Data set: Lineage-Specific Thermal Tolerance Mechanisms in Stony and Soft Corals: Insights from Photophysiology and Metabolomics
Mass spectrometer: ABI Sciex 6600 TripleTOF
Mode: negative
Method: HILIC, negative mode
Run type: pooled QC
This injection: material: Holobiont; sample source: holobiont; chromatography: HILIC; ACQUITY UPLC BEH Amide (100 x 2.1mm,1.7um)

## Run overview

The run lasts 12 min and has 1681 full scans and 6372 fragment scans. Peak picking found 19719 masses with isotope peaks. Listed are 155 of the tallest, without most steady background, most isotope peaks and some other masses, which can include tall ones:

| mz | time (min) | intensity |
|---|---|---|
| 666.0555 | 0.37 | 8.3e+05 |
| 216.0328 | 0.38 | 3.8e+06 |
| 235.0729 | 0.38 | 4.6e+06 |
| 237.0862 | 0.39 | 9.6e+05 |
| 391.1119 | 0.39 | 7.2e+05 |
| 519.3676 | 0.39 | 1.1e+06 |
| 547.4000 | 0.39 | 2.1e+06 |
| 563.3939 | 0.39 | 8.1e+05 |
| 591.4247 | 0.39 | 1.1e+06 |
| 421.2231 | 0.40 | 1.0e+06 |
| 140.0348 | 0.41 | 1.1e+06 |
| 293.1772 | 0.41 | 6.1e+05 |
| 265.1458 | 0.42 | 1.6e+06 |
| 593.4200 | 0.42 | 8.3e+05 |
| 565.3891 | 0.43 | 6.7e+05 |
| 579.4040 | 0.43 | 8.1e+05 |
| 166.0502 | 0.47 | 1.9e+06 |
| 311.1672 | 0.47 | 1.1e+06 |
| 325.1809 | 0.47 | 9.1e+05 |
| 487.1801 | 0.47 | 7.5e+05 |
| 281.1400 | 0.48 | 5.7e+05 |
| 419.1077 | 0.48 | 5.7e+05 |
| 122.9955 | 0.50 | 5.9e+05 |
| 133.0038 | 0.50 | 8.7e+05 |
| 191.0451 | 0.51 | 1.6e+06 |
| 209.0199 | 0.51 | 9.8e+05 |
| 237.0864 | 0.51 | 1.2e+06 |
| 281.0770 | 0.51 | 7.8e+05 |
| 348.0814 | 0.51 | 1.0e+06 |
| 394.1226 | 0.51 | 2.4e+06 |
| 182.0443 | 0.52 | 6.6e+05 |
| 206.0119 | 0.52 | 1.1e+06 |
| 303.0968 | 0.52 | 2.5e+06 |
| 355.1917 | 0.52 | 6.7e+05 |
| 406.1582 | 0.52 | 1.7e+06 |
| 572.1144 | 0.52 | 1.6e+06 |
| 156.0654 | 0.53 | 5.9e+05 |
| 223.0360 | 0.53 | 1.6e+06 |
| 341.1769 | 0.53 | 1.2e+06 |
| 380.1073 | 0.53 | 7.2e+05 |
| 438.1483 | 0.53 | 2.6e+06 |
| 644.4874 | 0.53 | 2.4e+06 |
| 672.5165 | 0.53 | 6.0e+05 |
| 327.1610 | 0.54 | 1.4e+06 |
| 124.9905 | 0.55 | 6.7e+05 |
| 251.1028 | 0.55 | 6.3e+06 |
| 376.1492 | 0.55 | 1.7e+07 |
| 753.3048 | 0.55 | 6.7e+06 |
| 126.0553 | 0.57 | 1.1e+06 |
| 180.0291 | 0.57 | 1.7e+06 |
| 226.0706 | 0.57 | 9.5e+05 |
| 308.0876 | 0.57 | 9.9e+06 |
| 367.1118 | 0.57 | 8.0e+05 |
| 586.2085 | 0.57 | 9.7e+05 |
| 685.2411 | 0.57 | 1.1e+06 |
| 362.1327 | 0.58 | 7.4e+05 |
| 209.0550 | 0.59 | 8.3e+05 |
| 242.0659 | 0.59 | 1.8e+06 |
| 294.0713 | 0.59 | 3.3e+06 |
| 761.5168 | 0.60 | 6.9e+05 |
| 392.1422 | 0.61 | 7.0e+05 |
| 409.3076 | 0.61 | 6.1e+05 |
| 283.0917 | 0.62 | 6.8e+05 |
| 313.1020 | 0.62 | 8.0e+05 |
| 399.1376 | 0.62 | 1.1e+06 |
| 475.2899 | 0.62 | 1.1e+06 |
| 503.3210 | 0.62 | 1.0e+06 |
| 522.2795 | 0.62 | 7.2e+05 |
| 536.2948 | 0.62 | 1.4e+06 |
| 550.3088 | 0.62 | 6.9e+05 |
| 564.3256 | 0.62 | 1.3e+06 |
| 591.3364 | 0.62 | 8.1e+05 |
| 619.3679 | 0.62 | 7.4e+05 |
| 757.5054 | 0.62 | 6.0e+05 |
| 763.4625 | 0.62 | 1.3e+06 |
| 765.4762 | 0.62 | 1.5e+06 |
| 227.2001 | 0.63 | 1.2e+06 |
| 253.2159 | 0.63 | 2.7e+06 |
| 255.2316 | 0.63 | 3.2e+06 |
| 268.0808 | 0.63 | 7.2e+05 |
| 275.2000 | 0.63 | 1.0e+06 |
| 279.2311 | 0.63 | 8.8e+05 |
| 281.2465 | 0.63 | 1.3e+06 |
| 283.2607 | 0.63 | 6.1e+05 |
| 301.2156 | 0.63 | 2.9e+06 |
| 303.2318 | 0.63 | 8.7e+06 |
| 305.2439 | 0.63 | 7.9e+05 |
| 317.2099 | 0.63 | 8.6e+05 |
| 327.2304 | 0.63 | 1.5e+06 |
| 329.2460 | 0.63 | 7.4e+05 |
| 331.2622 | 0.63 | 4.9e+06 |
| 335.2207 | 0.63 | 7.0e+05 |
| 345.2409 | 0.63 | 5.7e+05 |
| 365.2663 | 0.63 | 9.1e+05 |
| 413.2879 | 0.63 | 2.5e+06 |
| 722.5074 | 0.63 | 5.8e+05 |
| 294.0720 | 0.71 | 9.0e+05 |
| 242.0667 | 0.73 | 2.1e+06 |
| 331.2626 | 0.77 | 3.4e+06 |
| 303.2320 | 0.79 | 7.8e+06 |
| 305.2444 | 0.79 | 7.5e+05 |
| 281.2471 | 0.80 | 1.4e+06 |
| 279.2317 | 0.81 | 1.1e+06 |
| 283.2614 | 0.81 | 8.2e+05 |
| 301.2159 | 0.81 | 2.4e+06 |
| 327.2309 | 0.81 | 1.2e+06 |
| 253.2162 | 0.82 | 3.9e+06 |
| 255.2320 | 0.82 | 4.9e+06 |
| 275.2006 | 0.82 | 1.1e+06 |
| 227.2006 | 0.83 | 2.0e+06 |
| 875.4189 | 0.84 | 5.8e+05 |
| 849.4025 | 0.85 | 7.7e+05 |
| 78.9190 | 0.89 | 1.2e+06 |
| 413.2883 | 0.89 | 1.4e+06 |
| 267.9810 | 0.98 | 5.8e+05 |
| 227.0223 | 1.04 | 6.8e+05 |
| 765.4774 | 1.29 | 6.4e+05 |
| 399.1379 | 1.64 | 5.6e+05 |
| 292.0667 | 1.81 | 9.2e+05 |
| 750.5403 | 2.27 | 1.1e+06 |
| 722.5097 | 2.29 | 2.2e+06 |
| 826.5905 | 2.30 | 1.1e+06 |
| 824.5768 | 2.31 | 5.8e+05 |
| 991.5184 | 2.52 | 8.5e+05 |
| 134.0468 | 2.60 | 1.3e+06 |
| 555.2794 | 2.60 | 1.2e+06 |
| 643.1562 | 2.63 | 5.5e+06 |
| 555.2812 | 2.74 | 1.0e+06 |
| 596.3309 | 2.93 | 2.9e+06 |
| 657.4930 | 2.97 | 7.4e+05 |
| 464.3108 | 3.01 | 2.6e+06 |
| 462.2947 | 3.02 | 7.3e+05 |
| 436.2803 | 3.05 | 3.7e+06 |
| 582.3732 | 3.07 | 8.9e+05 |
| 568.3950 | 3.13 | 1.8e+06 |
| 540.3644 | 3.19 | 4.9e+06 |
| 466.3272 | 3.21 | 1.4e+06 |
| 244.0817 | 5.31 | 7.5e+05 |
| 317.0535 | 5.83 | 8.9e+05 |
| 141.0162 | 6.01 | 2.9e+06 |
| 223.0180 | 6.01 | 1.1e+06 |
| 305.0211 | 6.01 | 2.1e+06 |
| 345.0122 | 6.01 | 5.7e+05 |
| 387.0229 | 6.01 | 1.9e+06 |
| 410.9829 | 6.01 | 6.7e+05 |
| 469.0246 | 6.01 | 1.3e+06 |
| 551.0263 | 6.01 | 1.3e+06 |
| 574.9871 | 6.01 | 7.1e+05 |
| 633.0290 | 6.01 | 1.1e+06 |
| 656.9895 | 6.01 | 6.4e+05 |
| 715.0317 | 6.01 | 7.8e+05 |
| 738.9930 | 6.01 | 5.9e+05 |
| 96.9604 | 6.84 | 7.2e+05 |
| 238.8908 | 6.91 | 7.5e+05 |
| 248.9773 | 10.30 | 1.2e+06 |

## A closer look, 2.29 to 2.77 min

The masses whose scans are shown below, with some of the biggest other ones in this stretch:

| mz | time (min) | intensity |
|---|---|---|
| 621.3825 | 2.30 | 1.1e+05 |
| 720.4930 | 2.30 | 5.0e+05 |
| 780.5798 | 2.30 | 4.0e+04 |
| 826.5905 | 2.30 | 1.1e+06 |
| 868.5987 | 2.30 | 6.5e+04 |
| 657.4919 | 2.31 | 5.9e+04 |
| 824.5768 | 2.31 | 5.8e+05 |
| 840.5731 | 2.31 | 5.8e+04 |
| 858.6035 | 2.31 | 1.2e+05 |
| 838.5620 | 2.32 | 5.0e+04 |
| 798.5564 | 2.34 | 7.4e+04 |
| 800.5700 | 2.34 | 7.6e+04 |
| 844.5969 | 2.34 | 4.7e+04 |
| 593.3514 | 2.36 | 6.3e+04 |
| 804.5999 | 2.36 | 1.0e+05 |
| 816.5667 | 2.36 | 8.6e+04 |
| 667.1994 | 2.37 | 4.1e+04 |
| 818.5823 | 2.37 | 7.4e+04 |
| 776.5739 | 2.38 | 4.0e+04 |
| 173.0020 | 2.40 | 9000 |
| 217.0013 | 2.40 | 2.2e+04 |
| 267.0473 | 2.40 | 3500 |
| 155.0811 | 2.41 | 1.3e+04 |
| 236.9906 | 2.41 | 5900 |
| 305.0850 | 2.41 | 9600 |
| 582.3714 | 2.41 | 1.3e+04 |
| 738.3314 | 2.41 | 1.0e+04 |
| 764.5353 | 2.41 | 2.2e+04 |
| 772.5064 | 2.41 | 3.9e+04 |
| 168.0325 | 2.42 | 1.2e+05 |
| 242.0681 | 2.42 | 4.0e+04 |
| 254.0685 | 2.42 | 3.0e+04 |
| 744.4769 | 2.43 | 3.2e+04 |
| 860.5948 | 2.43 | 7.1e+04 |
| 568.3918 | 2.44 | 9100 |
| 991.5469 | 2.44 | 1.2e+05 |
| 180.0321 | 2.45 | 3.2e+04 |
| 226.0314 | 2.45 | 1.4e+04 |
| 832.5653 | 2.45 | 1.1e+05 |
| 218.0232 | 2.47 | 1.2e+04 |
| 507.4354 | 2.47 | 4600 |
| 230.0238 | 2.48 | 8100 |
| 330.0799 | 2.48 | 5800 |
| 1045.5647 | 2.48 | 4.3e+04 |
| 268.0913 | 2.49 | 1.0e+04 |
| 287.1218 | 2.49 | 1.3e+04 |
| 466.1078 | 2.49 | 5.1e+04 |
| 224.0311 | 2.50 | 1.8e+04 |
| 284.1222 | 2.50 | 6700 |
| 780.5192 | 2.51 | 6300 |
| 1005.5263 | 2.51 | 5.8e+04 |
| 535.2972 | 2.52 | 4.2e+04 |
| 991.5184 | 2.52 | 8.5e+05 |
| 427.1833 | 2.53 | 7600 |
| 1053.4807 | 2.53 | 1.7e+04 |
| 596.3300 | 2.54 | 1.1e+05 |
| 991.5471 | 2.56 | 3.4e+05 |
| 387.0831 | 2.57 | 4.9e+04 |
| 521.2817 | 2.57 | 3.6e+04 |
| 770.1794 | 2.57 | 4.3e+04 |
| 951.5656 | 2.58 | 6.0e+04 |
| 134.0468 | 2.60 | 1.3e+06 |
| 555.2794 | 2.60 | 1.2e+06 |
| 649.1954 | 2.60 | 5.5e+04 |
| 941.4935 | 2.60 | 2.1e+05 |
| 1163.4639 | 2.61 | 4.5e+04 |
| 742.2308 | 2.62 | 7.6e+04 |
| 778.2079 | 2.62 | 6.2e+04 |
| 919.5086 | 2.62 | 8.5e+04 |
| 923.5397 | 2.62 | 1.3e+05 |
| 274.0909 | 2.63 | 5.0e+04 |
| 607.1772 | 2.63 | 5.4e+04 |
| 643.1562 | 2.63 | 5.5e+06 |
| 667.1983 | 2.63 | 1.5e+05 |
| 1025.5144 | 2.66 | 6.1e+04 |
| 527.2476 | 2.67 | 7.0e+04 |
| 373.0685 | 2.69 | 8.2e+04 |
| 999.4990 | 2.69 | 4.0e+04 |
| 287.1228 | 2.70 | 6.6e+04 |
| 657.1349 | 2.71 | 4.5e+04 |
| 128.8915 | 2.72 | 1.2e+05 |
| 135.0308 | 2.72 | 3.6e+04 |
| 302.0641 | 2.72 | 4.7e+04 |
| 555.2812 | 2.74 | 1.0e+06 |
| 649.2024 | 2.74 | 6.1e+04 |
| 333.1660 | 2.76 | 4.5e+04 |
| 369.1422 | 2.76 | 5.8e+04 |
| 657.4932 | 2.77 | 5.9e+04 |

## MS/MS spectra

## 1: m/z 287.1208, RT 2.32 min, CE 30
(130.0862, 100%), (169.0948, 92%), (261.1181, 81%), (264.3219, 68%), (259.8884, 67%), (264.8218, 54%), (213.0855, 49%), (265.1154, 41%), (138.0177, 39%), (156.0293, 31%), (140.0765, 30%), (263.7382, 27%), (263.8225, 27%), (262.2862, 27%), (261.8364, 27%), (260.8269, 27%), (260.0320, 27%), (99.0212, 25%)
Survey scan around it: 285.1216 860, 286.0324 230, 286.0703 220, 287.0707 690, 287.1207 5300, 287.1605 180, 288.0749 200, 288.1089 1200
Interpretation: Best ion formula, uncertain: C12H19N2O6-. A better scan would help confirm this. Much of the strong signal is not assigned to this ion.

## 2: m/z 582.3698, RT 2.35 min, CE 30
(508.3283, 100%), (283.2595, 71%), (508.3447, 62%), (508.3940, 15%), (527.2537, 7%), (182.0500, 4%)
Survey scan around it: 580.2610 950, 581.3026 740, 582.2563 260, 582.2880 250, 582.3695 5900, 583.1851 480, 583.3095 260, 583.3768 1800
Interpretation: Best ion formula, uncertain: C28H57NO9P-. A better scan would help confirm this. Much of the strong signal is not assigned to this ion.

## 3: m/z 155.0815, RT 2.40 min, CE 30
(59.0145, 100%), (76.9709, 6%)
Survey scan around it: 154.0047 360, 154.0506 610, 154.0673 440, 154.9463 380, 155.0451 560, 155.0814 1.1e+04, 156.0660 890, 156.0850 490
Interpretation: Ion formula C7H11N2O2-; adduct and structure open.
Peak assignments: 59.0145 = C2H3O2- (loss of C5H8N2)

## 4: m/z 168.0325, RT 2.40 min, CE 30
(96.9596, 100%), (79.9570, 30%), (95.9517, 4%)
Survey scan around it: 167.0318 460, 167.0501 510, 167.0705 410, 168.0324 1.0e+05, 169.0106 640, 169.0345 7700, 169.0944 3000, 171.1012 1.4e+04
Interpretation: C4H10NO4S-; most likely C4H11NO4S as [M-H]-. No structure assigned. Likely class: Organic sulfuric acids and derivatives.
Chance of each structure for C4H11NO4S [M-H]-: [2-(dimethylamino)ethoxy]sulfonic acid, CN(C)CCOS(=O)(=O)O, p=0.18 | 2-(ethylamino)ethyl hydrogen sulfate, CCNCCOS(=O)(=O)O, p=0.07 | (2-amino-2-methylpropyl) hydrogen sulfate, CC(C)(N)COS(=O)(=O)O, p=0.03 | something else, p=0.72
Peak assignments: 96.9596 = HO4S- (loss of C4H9N)

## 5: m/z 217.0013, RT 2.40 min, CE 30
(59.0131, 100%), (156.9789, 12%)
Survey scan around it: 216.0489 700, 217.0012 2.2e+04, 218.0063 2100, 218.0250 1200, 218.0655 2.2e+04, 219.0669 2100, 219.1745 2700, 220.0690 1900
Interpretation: Precursor loses C2H4O2 to 156.9789. Small ions: 59.0131 C2H3O2-. Tentative formulas, best first: C6H6N2O5P-, score 0.20. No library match.

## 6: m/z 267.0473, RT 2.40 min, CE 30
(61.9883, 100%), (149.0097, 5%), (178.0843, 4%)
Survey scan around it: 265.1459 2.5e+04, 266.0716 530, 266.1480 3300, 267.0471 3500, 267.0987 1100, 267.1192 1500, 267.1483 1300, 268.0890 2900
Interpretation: Tentative formulas, best first: C8H15N2O4S2-, score 0.29. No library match. The spectrum may be mixed.

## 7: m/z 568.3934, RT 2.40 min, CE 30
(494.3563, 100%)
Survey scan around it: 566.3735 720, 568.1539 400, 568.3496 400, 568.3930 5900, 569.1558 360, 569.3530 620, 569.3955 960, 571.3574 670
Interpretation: C28H59NO8P-; most likely C26H56NO6P as [M+CH3COO]-. No structure assigned. Likely class: Glycerophospholipids. A better scan would help confirm this.
Peak assignments: 494.3563 = C25H53NO6P- (loss of C3H6O2)

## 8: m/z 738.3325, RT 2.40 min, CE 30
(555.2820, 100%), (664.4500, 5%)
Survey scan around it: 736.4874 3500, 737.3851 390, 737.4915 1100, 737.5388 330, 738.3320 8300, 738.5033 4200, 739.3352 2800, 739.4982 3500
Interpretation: Tentative formulas, best first: C36H52NO15-, score 0.21. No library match.

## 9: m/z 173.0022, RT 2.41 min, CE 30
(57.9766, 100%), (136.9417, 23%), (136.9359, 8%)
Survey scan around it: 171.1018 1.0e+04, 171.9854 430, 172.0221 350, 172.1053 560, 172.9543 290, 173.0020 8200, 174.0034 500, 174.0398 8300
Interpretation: C5H5N2O3S-; most likely C5H6N2O3S as [M-H]-. No structure assigned.
Peak assignments: 57.9766 = CNS- (loss of C4H5NO3)

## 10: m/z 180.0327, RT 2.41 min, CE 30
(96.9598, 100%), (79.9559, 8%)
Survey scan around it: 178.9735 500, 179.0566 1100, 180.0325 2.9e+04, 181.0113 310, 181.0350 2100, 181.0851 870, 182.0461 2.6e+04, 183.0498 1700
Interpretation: Best ion formula, uncertain: C5H10NO4S-. A better scan would help confirm this.
Peak assignments: 96.9598 = HO4S- (loss of C5H9N)

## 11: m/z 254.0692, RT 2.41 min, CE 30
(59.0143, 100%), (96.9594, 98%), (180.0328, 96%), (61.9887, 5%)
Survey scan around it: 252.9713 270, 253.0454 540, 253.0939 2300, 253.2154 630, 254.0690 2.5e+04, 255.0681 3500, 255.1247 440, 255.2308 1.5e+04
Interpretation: Tentative formulas, best first: C8H16NO6S-, score 0.83. If right, neutral C8H17NO6S, [M-H]-. Assuming C8H16NO6S-: assigned ions: 180.0328 C5H10NO4S-, 96.9594 HO4S-, 59.0143 C2H3O2-. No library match.

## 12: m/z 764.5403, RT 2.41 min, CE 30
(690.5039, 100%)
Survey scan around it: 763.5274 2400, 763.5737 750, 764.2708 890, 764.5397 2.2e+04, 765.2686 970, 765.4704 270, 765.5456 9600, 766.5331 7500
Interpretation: [M+CH3COO]- of PC 30:0, C38H76NO8P.
Peak assignments: 690.5039 = C37H73NO8P- (loss of C3H6O2)

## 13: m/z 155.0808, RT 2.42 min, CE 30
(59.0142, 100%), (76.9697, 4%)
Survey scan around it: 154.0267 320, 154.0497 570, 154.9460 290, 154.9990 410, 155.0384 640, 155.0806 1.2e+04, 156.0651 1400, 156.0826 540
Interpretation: Ion formula C7H11N2O2-; adduct and structure open.
Peak assignments: 59.0142 = C2H3O2- (loss of C5H8N2)

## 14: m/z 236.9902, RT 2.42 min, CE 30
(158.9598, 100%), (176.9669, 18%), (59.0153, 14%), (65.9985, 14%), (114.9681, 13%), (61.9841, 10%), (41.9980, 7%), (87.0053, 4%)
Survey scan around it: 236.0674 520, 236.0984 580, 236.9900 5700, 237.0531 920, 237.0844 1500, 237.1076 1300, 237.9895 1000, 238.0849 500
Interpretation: Likely inorganic or metal-containing ion.

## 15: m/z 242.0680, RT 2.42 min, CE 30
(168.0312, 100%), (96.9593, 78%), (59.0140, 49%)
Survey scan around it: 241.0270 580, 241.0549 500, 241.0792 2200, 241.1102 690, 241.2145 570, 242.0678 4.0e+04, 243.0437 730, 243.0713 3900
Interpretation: Best ion formula, uncertain: C7H16NO6S-. Another ion of the same compound would help confirm this.
Peak assignments: 59.0140 = C2H3O2- (loss of C5H13NO4S) | 96.9593 = HO4S- (loss of C7H15NO2)

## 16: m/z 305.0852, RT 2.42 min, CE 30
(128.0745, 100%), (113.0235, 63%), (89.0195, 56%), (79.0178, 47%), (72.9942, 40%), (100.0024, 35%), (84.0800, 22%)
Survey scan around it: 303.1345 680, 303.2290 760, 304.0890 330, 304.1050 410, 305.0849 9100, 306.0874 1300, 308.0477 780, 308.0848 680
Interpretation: Best ion formula, uncertain: C12H17O9-. A better scan would help confirm this. Much of the strong signal is not assigned to this ion.

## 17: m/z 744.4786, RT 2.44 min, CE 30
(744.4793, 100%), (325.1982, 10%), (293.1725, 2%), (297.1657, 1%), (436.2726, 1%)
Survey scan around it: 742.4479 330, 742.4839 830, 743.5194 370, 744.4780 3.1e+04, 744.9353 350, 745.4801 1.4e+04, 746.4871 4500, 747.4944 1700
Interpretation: [M-H]- of C39H72NO10P; a weak lead is CCCCCCCCCCCCCCC=COCC(COP(=O)(O)OCCN)OC(=O)CC=CCC1C(O)CC(O)C1C=CC(O)CCCCC or something close to it. Likely class: Glycerophospholipids.
Chance of each structure for C39H72NO10P [M-H]-: CCCCCCCCCCCCCCC=COCC(COP(=O)(O)OCCN)OC(=O)CC=CCC1C(O)CC(O)C1C=CC(O)CCCCC, p=0.40 | CCCCCCCCCCCCCCC=COC(COC(=O)CC=CCC1C(O)CC(O)C1C=CC(O)CCCCC)COP(=O)(O)OCCN, p=0.37 | something else, p=0.23
Peak assignments: 293.1725 = C17H25O4- | 297.1657 = C23H21- | 436.2726 = C24H38NO6- | 744.4793 = precursor

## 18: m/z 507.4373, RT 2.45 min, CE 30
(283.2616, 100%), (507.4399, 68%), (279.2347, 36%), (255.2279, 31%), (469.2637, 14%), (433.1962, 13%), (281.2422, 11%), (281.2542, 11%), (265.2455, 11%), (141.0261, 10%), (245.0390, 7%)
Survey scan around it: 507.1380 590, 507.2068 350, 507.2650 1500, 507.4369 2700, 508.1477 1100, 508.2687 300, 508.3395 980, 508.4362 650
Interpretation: Best ion formula, uncertain: C32H59O4-. A better scan would help confirm this. The spectrum may be mixed.
Chance of each structure for C32H60O4 [M-H]-: 8-octadecanoyloxytetradec-9-enoic acid, CCCCC=CC(CCCCCCC(=O)O)OC(=O)CCCCCCCCCCCCCCCCC, p=0.19 | something else, p=0.81
Peak assignments: 279.2347 = C18H31O2- | 283.2616 = C18H35O2- | 507.4399 = precursor

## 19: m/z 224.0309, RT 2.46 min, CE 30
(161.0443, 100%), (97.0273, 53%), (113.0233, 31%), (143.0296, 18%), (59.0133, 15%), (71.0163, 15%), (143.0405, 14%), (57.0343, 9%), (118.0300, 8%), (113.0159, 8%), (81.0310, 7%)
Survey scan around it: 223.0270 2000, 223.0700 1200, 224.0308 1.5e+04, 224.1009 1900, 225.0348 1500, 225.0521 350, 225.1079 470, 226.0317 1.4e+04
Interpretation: Best ion formula, uncertain: C7H11ClNO5-.
Chance of each structure for C7H11NO5 [M+Cl]-: N#CC1(O)CC(O)C(O)C(O)C1O (in silico), p=0.16 | something else, p=0.84
Peak assignments: 57.0343 = C3H5O- (loss of C4H6ClNO4) | 59.0133 = C2H3O2- (loss of C5H8ClNO3) | 113.0159 = C6H6Cl- (loss of CH5NO5) | 113.0233 = C5H5O3- (loss of C2H6ClNO2) | 118.0300 = C7H4NO- | 161.0443 = C6H9O5- (loss of CH2ClN)

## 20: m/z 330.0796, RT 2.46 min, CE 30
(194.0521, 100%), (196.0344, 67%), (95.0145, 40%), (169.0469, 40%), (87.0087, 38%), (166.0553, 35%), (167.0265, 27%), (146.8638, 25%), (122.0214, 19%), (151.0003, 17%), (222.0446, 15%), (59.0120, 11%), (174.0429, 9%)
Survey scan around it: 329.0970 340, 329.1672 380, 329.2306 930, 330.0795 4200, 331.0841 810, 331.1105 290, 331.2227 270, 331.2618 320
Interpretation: Small ions: 87.0087 C3H3O3-, 59.0120 C2H3O2-. No formula scored well. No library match.

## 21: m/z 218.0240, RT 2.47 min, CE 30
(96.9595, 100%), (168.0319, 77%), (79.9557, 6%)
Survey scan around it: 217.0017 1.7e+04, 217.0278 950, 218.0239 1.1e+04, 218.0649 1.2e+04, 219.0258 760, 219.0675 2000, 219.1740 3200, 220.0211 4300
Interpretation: Best ion formula, uncertain: C5H13ClNO4S-. Another ion of the same compound would help confirm this. The spectrum may be mixed.
Peak assignments: 96.9595 = HO4S- (loss of C5H12ClN) | 168.0319 = C4H10NO4S- (loss of CH3Cl)

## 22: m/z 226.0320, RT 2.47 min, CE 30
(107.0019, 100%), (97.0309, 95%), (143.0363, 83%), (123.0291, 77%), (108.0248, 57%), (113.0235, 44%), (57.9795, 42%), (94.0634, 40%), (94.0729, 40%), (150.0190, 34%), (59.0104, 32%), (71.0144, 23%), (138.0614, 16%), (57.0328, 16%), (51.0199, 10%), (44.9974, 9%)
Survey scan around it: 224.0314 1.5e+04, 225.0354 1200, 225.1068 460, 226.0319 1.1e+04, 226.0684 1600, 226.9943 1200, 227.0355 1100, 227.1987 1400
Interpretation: Small ions: 97.0309 C5H5O2-, 71.0144 C3H3O2-, 57.0328 C3H5O-. No formula scored well. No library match.

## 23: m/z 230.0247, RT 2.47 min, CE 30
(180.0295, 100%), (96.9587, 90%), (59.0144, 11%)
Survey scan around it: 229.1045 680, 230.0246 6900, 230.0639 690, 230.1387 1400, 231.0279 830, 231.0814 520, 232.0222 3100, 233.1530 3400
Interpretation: Best ion formula, uncertain: C6H13ClNO4S-. Another ion of the same compound would help confirm this.
Peak assignments: 59.0144 = C2H3O2- (loss of C4H10ClNO2S) | 96.9587 = HO4S- (loss of C6H12ClN)

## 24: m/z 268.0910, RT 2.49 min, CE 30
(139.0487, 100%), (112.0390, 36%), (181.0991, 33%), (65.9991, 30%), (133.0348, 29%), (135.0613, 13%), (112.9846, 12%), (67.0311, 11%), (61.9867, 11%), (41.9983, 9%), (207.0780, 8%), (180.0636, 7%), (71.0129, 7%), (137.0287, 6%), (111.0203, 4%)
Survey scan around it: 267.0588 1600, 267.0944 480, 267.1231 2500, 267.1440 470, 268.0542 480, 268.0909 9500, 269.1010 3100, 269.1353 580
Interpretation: Ion formula C11H14N3O5-; adduct and structure open. Likely class: Carboxylic acids and derivatives. A better scan would help confirm this.
Peak assignments: 41.9983 = CNO- | 65.9991 = C3NO- | 67.0311 = C3H3N2- | 71.0129 = C3H3O2- (loss of C8H11N3O3) | 111.0203 = C4H3N2O2- (loss of C7H11NO3) | 112.0390 = C5H6NO2- (loss of C6H8N2O3) | 180.0636 = C4H10N3O5- (loss of C7H4) | 181.0991 = C9H13N2O2- (loss of C2HNO3) | 207.0780 = C10H11N2O3- (loss of CH3NO2)

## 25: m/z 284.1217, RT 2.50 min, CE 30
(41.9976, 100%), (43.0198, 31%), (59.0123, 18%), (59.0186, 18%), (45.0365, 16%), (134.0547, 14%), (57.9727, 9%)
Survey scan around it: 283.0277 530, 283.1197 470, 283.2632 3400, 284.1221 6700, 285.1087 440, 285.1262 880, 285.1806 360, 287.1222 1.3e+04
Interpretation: Small ions: 59.0123 C2H3O2-, 43.0198 C2H3O-. No formula scored well. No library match.

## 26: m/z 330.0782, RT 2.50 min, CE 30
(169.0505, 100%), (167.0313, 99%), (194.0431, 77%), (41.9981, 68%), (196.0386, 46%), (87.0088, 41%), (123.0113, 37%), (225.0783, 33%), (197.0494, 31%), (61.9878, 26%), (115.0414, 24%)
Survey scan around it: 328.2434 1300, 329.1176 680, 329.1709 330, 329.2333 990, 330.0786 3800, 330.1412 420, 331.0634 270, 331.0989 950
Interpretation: Tentative formulas, best first: C17H13FNO5-, score 0.85. Assuming C17H13FNO5-: fragment formulas: 123.0113 C3H4FO4-, 115.0414 C5H7O3-, 87.0088 C3H3O3-, 41.9981 CNO-. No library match.

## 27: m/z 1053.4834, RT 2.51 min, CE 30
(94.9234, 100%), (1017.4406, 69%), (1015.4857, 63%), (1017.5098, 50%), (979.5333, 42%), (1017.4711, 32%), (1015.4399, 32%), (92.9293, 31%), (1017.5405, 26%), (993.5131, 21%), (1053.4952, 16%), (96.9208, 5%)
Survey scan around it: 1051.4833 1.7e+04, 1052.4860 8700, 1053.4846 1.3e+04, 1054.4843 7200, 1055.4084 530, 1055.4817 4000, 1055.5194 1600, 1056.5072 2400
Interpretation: Precursor loses HCl to 1017.5098, 2 H2O to 1017.4711. No formula scored well. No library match.

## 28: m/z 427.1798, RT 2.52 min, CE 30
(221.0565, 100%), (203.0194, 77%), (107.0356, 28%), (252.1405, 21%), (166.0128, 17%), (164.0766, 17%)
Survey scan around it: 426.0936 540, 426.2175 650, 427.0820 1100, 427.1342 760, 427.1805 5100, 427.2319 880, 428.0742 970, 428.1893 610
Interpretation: Tentative formulas, best first: C22H27N4O3S-, score 0.26. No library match.

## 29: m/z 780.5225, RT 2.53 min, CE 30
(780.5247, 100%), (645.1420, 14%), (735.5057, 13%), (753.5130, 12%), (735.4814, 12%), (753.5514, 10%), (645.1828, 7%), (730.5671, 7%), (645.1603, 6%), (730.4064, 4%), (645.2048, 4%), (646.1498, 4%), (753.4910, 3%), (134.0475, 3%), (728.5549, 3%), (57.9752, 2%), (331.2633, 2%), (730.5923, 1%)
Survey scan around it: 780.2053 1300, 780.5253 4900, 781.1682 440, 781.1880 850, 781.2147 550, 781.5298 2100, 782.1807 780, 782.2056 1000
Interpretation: Precursor loses HCN to 753.5130, CH3NO to 735.5057. No formula scored well. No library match.

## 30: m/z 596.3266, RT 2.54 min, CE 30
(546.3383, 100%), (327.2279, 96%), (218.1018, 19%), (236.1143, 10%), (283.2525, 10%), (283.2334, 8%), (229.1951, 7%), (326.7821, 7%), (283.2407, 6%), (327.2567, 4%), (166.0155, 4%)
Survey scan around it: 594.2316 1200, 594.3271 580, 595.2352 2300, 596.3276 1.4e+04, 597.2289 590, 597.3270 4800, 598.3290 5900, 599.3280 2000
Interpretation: Best ion formula, uncertain: C32H51ClNO7-.

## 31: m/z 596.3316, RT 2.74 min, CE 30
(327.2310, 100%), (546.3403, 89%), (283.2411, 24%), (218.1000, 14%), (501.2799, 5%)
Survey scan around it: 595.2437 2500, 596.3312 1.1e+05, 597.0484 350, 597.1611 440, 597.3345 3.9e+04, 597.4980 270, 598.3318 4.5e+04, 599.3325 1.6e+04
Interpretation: [M+Cl]- of C32H51NO7; a weak lead is LDGCC 22:6, CCC=CCC=CCC=CCC=CCC=CCC=CCCC(=O)OCC(O)COC(OCC[N+](C)(C)C)C(=O)[O-] or something close to it.
Peak assignments: 283.2411 = C21H31- | 327.2310 = C22H31O2- | 501.2799 = C30H42ClO4-

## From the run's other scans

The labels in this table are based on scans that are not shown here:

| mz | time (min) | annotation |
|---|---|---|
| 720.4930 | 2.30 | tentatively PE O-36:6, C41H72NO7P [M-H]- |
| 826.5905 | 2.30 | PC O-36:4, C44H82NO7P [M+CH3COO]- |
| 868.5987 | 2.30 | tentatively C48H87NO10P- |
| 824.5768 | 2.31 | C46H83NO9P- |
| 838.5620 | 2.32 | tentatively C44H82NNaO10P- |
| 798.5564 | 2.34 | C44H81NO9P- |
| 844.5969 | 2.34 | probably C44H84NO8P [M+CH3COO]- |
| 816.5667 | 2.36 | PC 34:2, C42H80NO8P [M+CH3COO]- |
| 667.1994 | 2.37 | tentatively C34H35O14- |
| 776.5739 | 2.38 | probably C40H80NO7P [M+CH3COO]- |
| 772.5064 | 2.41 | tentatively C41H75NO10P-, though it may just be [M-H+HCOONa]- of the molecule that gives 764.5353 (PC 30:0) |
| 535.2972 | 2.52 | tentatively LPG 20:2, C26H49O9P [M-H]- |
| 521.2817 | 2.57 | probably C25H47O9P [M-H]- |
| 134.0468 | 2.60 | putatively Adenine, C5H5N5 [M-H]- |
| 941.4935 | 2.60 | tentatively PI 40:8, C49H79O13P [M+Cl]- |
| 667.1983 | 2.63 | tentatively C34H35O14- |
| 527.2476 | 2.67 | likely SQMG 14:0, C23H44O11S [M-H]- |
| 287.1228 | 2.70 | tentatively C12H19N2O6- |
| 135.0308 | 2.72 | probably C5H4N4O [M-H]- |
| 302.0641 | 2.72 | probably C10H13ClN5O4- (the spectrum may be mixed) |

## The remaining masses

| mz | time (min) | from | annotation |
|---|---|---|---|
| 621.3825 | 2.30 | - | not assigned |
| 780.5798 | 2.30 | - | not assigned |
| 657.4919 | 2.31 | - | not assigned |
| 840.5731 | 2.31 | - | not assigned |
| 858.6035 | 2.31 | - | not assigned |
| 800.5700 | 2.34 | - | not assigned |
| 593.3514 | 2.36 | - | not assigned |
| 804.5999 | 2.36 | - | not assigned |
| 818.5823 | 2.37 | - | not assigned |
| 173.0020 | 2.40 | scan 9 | probably C5H6N2O3S [M-H]- |
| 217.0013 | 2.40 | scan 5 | not assigned |
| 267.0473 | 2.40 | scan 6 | not assigned |
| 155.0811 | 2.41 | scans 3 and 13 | C7H11N2O2- |
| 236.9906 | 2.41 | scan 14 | probably an inorganic or metal-containing ion |
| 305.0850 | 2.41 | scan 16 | tentatively C12H17O9- (the spectrum may be mixed) |
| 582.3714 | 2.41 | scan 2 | tentatively C28H57NO9P- (the spectrum may be mixed) |
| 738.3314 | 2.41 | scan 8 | not assigned |
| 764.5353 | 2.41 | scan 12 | PC 30:0, C38H76NO8P [M+CH3COO]- |
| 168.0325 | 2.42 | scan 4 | probably C4H11NO4S [M-H]- |
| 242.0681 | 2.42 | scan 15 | tentatively C7H16NO6S- |
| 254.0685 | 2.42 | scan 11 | not assigned |
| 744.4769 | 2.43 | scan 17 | tentatively CCCCCCCCCCCCCCC=COCC(COP(=O)(O)OCCN)OC(=O)CC=CCC1C(O)CC(O)C1C=CC(O)CCCCC or an isomer, C39H72NO10P [M-H]- |
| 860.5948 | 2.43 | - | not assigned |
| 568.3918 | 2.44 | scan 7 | probably C26H56NO6P [M+CH3COO]- |
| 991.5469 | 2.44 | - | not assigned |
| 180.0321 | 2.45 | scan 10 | tentatively C5H10NO4S- |
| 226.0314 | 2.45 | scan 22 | not assigned |
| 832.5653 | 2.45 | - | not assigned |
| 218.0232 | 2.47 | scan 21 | tentatively C5H13ClNO4S- (the spectrum may be mixed) |
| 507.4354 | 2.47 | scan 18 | tentatively C32H59O4- (the spectrum may be mixed) |
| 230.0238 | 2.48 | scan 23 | tentatively C6H13ClNO4S- |
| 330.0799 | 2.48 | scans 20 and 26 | not assigned |
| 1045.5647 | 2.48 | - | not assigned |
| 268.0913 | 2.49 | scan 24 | probably C11H14N3O5- |
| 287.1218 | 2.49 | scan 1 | tentatively C12H19N2O6- (the spectrum may be mixed) |
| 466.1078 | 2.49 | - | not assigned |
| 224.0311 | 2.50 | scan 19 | tentatively C7H11ClNO5- |
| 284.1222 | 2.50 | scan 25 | not assigned |
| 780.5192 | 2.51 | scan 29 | not assigned |
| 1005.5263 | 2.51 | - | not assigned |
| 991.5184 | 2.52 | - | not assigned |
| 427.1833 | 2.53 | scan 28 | not assigned |
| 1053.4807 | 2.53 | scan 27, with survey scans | probably an isotope peak of 1051.4818 |
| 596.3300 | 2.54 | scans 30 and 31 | tentatively LDGCC 22:6 or an isomer, C32H51NO7 [M+Cl]- |
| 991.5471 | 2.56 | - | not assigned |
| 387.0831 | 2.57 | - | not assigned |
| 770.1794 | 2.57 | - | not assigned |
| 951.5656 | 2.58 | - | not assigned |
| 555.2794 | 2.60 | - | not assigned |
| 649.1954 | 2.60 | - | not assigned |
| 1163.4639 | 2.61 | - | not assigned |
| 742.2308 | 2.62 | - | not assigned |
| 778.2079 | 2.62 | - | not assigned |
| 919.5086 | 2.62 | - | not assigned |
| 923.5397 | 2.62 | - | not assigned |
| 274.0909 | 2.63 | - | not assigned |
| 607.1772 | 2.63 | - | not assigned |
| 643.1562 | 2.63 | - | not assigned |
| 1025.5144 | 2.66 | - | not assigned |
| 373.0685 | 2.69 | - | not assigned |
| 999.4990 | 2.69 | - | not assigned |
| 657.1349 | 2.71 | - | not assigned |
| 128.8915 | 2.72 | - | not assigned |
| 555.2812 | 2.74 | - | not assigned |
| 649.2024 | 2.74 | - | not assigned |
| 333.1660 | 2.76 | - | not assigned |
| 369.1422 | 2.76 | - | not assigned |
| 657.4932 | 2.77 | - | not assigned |